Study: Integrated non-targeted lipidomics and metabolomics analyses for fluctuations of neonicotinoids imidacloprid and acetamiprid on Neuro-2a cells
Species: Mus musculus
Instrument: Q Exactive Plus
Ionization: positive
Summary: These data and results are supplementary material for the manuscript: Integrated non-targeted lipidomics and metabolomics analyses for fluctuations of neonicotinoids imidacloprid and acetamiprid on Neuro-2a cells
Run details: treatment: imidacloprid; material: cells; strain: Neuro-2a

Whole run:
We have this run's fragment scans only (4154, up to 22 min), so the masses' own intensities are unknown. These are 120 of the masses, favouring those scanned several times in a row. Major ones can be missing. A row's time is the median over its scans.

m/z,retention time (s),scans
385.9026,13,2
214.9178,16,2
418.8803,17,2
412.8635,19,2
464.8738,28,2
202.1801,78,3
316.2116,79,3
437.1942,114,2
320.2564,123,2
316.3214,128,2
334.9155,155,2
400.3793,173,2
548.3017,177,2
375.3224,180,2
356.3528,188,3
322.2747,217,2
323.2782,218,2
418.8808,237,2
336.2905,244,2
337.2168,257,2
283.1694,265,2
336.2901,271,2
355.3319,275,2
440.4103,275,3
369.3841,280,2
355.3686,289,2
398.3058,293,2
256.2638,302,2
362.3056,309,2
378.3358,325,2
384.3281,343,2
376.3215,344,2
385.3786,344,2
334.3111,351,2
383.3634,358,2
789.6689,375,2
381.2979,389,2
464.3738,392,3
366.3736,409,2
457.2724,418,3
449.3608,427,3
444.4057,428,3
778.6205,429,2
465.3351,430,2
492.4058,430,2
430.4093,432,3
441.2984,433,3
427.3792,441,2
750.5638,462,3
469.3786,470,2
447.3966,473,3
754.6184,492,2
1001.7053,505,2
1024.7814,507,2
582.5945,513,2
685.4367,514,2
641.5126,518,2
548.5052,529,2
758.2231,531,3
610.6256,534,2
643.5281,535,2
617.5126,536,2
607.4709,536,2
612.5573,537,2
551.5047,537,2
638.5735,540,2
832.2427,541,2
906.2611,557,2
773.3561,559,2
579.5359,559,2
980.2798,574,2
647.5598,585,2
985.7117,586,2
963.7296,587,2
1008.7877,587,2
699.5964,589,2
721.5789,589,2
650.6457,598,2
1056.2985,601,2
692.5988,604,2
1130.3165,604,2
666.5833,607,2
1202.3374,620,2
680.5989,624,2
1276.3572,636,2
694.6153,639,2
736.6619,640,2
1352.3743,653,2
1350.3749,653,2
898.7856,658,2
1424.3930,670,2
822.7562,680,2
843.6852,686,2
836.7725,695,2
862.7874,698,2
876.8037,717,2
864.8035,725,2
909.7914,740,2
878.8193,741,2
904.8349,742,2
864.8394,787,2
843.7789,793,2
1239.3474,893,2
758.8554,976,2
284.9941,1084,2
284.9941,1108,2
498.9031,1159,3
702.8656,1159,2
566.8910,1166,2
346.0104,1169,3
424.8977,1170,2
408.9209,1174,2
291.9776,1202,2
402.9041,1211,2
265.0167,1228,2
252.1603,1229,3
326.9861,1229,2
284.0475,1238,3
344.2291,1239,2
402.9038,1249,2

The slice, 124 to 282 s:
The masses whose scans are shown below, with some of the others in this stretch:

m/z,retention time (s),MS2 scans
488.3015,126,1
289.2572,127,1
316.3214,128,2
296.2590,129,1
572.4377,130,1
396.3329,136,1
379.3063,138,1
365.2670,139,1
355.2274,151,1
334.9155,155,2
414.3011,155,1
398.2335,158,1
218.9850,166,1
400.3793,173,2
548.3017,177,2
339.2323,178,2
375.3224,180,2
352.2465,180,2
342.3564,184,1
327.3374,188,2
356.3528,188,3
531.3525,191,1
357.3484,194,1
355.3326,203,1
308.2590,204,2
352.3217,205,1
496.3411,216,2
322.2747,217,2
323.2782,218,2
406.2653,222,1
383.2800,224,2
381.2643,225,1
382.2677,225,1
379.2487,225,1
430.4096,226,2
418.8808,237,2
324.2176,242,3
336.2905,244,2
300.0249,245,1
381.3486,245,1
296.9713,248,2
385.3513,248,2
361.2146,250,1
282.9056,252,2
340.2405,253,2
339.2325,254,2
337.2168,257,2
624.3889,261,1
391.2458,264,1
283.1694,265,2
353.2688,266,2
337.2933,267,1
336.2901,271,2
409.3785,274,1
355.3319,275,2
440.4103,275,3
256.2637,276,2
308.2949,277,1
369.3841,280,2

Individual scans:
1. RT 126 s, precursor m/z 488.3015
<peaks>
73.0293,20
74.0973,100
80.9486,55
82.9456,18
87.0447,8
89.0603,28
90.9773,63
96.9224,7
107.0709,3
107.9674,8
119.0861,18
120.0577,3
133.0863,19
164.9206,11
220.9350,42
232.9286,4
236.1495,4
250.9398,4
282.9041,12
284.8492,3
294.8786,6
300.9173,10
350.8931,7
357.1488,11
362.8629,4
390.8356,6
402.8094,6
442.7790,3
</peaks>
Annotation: Best ion formula, uncertain: C28H42NO6+. Much of the strong signal is not assigned to this ion.

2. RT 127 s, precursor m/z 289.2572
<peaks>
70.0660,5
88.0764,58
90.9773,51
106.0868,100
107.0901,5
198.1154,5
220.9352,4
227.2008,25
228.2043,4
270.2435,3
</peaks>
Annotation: Likely Lauryl diethanolamide, CCCCCCCCCCCC(=O)N(CCO)CCO or a close isomer (C16H33NO3, [M+H]+). The selected precursor is its M+1 isotope peak. Estimated probability 0.86.

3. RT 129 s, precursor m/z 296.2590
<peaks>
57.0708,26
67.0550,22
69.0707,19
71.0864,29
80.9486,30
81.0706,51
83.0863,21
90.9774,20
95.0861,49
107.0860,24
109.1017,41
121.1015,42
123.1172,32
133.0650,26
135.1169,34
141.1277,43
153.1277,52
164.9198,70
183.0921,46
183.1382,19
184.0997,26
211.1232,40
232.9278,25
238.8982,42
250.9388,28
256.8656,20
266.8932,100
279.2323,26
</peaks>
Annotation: Composition C18H34NO2+; not identified further. Estimated probability 0.95.
Peak assignments: 57.0708 C4H9+; 67.0550 C5H7+; 69.0707 C5H9+; 71.0864 C5H11+; 81.0706 C6H9+; 83.0863 C6H11+; 95.0861 C7H11+; 107.0860 C8H11+; 109.1017 C8H13+; 121.1015 C9H13+; 133.0650 C9H9O+; 135.1169 C10H15+; 141.1277 C9H17O+; 153.1277 C10H17O+; 183.1382 C11H19O2+; 279.2323 C18H31O2+ (NH3 lost)

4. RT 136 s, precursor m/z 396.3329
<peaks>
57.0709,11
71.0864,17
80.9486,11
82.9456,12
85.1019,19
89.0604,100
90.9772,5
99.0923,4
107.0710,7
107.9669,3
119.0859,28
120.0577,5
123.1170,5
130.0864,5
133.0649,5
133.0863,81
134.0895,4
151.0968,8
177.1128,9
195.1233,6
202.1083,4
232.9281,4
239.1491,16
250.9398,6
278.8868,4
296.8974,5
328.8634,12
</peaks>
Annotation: C20H46NO6+; most likely C20H42O6 as [M+NH4]+. No structure assigned. Estimated probability 0.92.
Peak assignments: 57.0709 C4H9+; 71.0864 C5H11+; 85.1019 C6H13+; 89.0604 C4H9O2+; 107.0710 C4H11O3+; 119.0859 C9H11+; 133.0649 C9H9O+; 133.0863 C6H13O3+; 151.0968 C6H15O4+; 177.1128 C8H17O4+; 195.1233 C8H19O5+; 239.1491 C10H23O6+
Structure candidates for C20H42O6 [M+NH4]+, most likely first: 2-[2-[2-[2-(2-decoxyethoxy)ethoxy]ethoxy]ethoxy]ethanol, CCCCCCCCCCOCCOCCOCCOCCOCCO: 0.52; CCCCC(C)CCCCOCCOCCOCCOCCOCCO: 0.06; CCCCCCC(C)CCOCCOCCOCCOCCOCCO: 0.05; CC(C)CCCCCCCOCCOCCOCCOCCOCCO: 0.04; CCCCCC(C)CCCOCCOCCOCCOCCOCCO: 0.04; none of these: 0.29

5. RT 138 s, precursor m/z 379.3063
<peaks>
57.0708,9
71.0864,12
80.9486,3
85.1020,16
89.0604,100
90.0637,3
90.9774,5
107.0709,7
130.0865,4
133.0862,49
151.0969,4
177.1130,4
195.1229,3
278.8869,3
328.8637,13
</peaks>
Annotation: Elutes with scan 4, and the two masses fit one molecule, C20H42O6, as [M+NH4]+ there and [M+H]+ here. [M+H]+ of C20H42O6; a weak lead is 2-[2-[2-[2-(2-decoxyethoxy)ethoxy]ethoxy]ethoxy]ethanol, CCCCCCCCCCOCCOCCOCCOCCOCCO or something close to it. Estimated probability 0.60.
Peak assignments: 57.0708 C4H9+; 71.0864 C5H11+; 85.1020 C6H13+; 89.0604 C4H9O2+; 107.0709 C4H11O3+; 133.0862 C6H13O3+; 177.1130 C8H17O4+

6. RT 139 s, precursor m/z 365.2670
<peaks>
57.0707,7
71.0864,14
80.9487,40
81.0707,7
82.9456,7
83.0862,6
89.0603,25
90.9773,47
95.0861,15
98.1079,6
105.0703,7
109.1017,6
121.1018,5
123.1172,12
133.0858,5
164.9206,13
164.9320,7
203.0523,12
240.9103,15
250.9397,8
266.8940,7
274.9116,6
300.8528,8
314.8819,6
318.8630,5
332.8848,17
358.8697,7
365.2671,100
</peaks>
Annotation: By mass alone: 121.1018 C9H13+, 109.1017 C8H13+, 105.0703 C8H9+, 95.0861 C7H11+, 89.0603 C4H9O2+, 83.0862 C6H11+, 81.0707 C6H9+, 71.0864 C5H11+, 57.0707 C4H9+.

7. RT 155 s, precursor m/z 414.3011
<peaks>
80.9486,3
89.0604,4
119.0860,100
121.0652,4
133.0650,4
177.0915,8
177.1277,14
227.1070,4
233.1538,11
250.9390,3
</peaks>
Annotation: Best ion formula, uncertain: C26H40NO3+. Estimated probability 0.78.
Peak assignments: 119.0860 C9H11+; 121.0652 C8H9O+; 133.0650 C9H9O+; 177.0915 C11H13O2+; 177.1277 C12H17O+; 233.1538 C15H21O2+

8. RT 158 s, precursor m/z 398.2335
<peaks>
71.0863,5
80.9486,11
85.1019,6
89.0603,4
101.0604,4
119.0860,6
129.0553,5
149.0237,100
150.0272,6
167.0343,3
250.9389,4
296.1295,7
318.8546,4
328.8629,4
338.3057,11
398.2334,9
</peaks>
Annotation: Composition C24H32NO4+; not identified further. Estimated probability 1.00.
Peak assignments: 71.0863 C5H11+; 85.1019 C6H13+; 101.0604 C5H9O2+; 119.0860 C9H11+; 129.0553 C6H9O3+; 149.0237 C8H5O3+; 296.1295 C18H18NO3+; 398.2334 C24H32NO4+ (precursor)

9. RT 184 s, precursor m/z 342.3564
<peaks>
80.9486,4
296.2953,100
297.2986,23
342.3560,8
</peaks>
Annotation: C21H45N2O+; most likely C21H44N2O as [M+H]+. No structure assigned. The selected precursor is its M+1 isotope peak. Estimated probability 0.72.

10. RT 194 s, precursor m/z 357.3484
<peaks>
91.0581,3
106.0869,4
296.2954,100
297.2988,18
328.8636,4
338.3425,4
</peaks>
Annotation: Best ion formula, uncertain: C21H45N2O2+. Estimated probability 0.65.
Peak assignments: 296.2954 C19H38NO+ (C2H7NO lost)
Structure candidates for C21H44N2O2 [M+H]+, most likely first: 3-(hexadecanoylamino)-N,N-dimethylpropan-1-amine oxide, CCCCCCCCCCCCCCCC(=O)NCCC[N+](C)(C)[O-]: 0.43; none of these: 0.57

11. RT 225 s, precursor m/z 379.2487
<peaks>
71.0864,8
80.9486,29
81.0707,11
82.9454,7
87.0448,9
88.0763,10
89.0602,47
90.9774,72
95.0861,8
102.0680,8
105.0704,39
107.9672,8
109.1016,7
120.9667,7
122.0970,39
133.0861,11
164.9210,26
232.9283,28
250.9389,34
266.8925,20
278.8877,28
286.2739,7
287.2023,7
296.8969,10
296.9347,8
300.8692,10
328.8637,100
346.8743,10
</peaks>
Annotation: By mass alone: 122.0970 C8H12N+, 109.1016 C8H13+, 105.0704 C8H9+, 95.0861 C7H11+, 89.0602 C4H9O2+, 88.0763 C4H10NO+, 87.0448 C4H7O2+, 81.0707 C6H9+, 71.0864 C5H11+.

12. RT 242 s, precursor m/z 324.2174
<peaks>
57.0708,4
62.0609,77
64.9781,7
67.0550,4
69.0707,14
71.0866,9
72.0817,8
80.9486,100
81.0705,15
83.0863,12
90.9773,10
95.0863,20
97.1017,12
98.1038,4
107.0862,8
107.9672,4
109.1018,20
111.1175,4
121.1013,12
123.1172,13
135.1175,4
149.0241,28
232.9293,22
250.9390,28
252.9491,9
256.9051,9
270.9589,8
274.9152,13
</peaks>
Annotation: By mass alone: 121.1013 C9H13+, 109.1018 C8H13+, 107.0862 C8H11+, 97.1017 C7H13+, 95.0863 C7H11+, 83.0863 C6H11+, 81.0705 C6H9+, 72.0817 C4H10N+, 71.0866 C5H11+, 69.0707 C5H9+, 62.0609 C2H8NO+.

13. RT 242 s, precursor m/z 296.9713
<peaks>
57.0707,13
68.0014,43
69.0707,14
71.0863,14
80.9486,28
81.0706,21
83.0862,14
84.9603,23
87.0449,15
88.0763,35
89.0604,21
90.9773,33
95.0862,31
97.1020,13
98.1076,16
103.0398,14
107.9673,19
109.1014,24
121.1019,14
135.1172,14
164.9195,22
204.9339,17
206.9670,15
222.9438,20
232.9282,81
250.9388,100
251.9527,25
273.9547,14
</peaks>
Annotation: By mass alone: 95.0862 C7H11+, 89.0604 C4H9O2+, 88.0763 C4H10NO+, 87.0449 C4H7O2+, 83.0862 C6H11+, 81.0706 C6H9+, 71.0863 C5H11+, 69.0707 C5H9+, 57.0707 C4H9+.

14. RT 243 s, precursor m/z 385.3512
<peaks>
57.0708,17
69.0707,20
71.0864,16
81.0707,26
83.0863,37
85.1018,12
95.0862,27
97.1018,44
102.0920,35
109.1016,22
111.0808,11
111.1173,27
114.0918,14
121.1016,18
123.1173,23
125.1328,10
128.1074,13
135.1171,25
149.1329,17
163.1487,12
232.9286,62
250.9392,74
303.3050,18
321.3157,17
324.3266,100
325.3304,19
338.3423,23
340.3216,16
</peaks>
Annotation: Composition C23H46NO3+; not identified further. The selected precursor is its M+1 isotope peak. Estimated probability 0.96.

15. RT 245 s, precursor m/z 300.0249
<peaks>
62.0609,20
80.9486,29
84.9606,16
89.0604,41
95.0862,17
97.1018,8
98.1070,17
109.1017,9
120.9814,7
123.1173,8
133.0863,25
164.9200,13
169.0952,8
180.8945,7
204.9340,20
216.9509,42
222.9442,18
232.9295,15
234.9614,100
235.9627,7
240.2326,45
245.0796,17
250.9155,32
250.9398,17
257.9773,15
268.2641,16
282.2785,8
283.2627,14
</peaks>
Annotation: By mass alone: 97.1018 C7H13+, 95.0862 C7H11+, 89.0604 C4H9O2+, 62.0609 C2H8NO+.

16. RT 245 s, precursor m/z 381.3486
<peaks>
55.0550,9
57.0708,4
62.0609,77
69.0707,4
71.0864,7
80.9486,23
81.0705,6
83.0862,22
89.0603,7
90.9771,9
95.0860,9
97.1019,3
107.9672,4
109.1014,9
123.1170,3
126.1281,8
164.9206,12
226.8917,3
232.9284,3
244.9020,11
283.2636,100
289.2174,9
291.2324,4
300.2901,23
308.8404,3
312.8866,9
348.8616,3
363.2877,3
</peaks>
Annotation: Tentative formulas, best first: C23H45N2O2+, score 0.52. If right, neutral C23H44N2O2, [M+H]+. Under C23H45N2O2+: peaks explained: 300.2901 C18H38NO2+, 283.2636 C18H35O2+, 126.1281 C8H16N+, 109.1014 C8H13+, 95.0860 C7H11+, 83.0862 C6H11+, 81.0705 C6H9+, 71.0864 C5H11+, 69.0707 C5H9+, 62.0609 C2H8NO+, 57.0708 C4H9+, 55.0550 C4H7+.

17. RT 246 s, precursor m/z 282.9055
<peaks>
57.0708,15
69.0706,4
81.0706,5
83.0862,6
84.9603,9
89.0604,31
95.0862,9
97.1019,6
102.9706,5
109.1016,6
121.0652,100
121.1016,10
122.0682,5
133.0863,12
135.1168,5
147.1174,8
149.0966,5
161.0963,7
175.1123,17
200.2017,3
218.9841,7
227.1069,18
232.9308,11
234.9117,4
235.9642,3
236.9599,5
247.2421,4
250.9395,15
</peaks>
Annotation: By mass alone: 81.0706 C6H9+, 57.0708 C4H9+.

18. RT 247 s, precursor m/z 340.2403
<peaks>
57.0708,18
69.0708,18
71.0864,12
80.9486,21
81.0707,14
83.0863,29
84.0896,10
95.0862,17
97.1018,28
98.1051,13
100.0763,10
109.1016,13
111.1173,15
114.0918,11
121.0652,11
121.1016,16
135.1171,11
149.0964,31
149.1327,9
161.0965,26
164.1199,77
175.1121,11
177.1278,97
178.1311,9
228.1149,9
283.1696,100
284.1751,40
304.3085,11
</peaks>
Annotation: By mass alone: 149.1327 C11H17+, 135.1171 C10H15+, 121.1016 C9H13+, 111.1173 C8H15+, 109.1016 C8H13+, 100.0763 C5H10NO+, 97.1018 C7H13+, 95.0862 C7H11+, 83.0863 C6H11+, 81.0707 C6H9+, 71.0864 C5H11+, 69.0708 C5H9+, 57.0708 C4H9+.

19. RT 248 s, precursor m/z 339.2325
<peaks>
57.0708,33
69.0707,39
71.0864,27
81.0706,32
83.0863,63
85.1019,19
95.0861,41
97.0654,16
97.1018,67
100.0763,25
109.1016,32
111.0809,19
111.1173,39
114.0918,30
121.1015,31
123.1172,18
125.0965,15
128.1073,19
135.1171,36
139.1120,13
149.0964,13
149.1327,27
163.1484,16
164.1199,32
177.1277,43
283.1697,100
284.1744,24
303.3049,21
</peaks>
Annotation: Neutral losses: C4H8 to 283.1697. By mass alone: 163.1484 C12H19+, 149.1327 C11H17+, 135.1171 C10H15+, 121.1015 C9H13+, 111.1173 C8H15+, 109.1016 C8H13+, 100.0763 C5H10NO+, 97.1018 C7H13+, 97.0654 C6H9O+, 95.0861 C7H11+, 85.1019 C6H13+, 83.0863 C6H11+, 81.0706 C6H9+, 71.0864 C5H11+, 69.0707 C5H9+, 57.0708 C4H9+.

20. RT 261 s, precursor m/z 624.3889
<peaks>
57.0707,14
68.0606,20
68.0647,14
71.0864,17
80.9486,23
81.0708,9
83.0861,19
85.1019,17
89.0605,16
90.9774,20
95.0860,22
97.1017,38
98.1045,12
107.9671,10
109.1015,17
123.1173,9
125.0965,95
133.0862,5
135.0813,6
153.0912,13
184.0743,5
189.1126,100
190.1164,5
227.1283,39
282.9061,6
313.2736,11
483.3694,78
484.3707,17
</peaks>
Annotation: Composition C30H59NO10P+; not identified further. Estimated probability 1.00. Class: Glycerophospholipids.
Peak assignments: 57.0707 C4H9+; 71.0864 C5H11+; 81.0708 C6H9+; 83.0861 C6H11+; 85.1019 C6H13+; 89.0605 C4H9O2+; 95.0860 C7H11+; 97.1017 C7H13+; 109.1015 C8H13+; 125.0965 C8H13O+; 133.0862 C6H13O3+; 135.0813 C9H11O+; 153.0912 C9H13O2+; 184.0743 C5H15NO4P+; 189.1126 C9H17O4+; 227.1283 C12H19O4+; 313.2736 C19H37O3+; 483.3694 C28H51O6+

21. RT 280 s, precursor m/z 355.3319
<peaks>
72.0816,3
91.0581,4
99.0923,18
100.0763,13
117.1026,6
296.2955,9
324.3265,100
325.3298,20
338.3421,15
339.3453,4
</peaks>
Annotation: Best ion formula, uncertain: C21H43N2O2+.

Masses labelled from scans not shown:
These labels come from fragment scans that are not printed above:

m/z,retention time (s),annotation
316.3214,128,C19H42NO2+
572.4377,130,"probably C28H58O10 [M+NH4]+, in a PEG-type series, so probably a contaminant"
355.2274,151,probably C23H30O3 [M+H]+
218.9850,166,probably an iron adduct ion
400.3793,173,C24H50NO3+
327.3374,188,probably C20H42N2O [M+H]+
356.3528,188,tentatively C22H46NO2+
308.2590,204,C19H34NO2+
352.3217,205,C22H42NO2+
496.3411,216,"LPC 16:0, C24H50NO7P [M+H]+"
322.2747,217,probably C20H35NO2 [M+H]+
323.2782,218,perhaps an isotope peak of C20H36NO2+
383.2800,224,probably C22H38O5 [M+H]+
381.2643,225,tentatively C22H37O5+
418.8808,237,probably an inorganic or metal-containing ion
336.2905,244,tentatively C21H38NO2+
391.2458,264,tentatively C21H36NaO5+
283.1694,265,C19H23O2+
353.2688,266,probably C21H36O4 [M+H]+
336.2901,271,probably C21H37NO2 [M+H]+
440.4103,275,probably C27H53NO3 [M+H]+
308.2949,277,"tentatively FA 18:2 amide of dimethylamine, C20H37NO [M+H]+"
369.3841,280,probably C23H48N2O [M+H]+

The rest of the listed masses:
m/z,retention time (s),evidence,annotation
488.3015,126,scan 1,tentatively C28H42NO6+ (the spectrum may be mixed)
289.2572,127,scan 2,perhaps an isotope peak of C16H34NO3+
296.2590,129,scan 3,C18H34NO2+
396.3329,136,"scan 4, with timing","probably [M+NH4]+ of the molecule that gives 379.3063 (C20H42O6), usually a lab contaminant"
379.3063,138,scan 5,"tentatively 2-[2-[2-[2-(2-decoxyethoxy)ethoxy]ethoxy]ethoxy]ethanol or an isomer, C20H42O6 [M+H]+, usually a lab contaminant"
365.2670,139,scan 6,unknown
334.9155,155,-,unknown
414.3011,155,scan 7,tentatively C26H40NO3+
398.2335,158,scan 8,C24H32NO4+
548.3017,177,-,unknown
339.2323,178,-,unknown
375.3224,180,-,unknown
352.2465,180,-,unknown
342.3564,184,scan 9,perhaps an isotope peak of C21H45N2O+
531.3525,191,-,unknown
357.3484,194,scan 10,tentatively C21H45N2O2+
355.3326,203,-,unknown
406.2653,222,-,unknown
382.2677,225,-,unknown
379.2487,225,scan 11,unknown
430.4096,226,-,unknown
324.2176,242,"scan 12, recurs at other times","unknown (perhaps background, or a peak's tail)"
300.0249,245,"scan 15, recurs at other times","unknown (perhaps background, or a peak's tail)"
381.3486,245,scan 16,unknown
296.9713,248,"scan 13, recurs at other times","unknown (perhaps background, or a peak's tail)"
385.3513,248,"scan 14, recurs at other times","perhaps an isotope peak of C23H46NO3+ (perhaps background, or a peak's tail)"
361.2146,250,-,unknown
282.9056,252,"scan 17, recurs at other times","unknown (perhaps background, or a peak's tail)"
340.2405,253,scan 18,unknown
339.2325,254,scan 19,unknown
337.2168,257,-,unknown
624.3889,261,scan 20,C30H59NO10P+
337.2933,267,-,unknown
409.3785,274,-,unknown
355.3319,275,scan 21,tentatively C21H43N2O2+
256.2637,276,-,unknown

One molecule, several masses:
- At 138 s, 2 masses probably come from one molecule, tentatively 2-[2-[2-[2-(2-decoxyethoxy)ethoxy]ethoxy]ethoxy]ethanol or an isomer (C20H42O6), usually a lab contaminant: 379.3063 [M+H]+ and 396.3329 [M+NH4]+.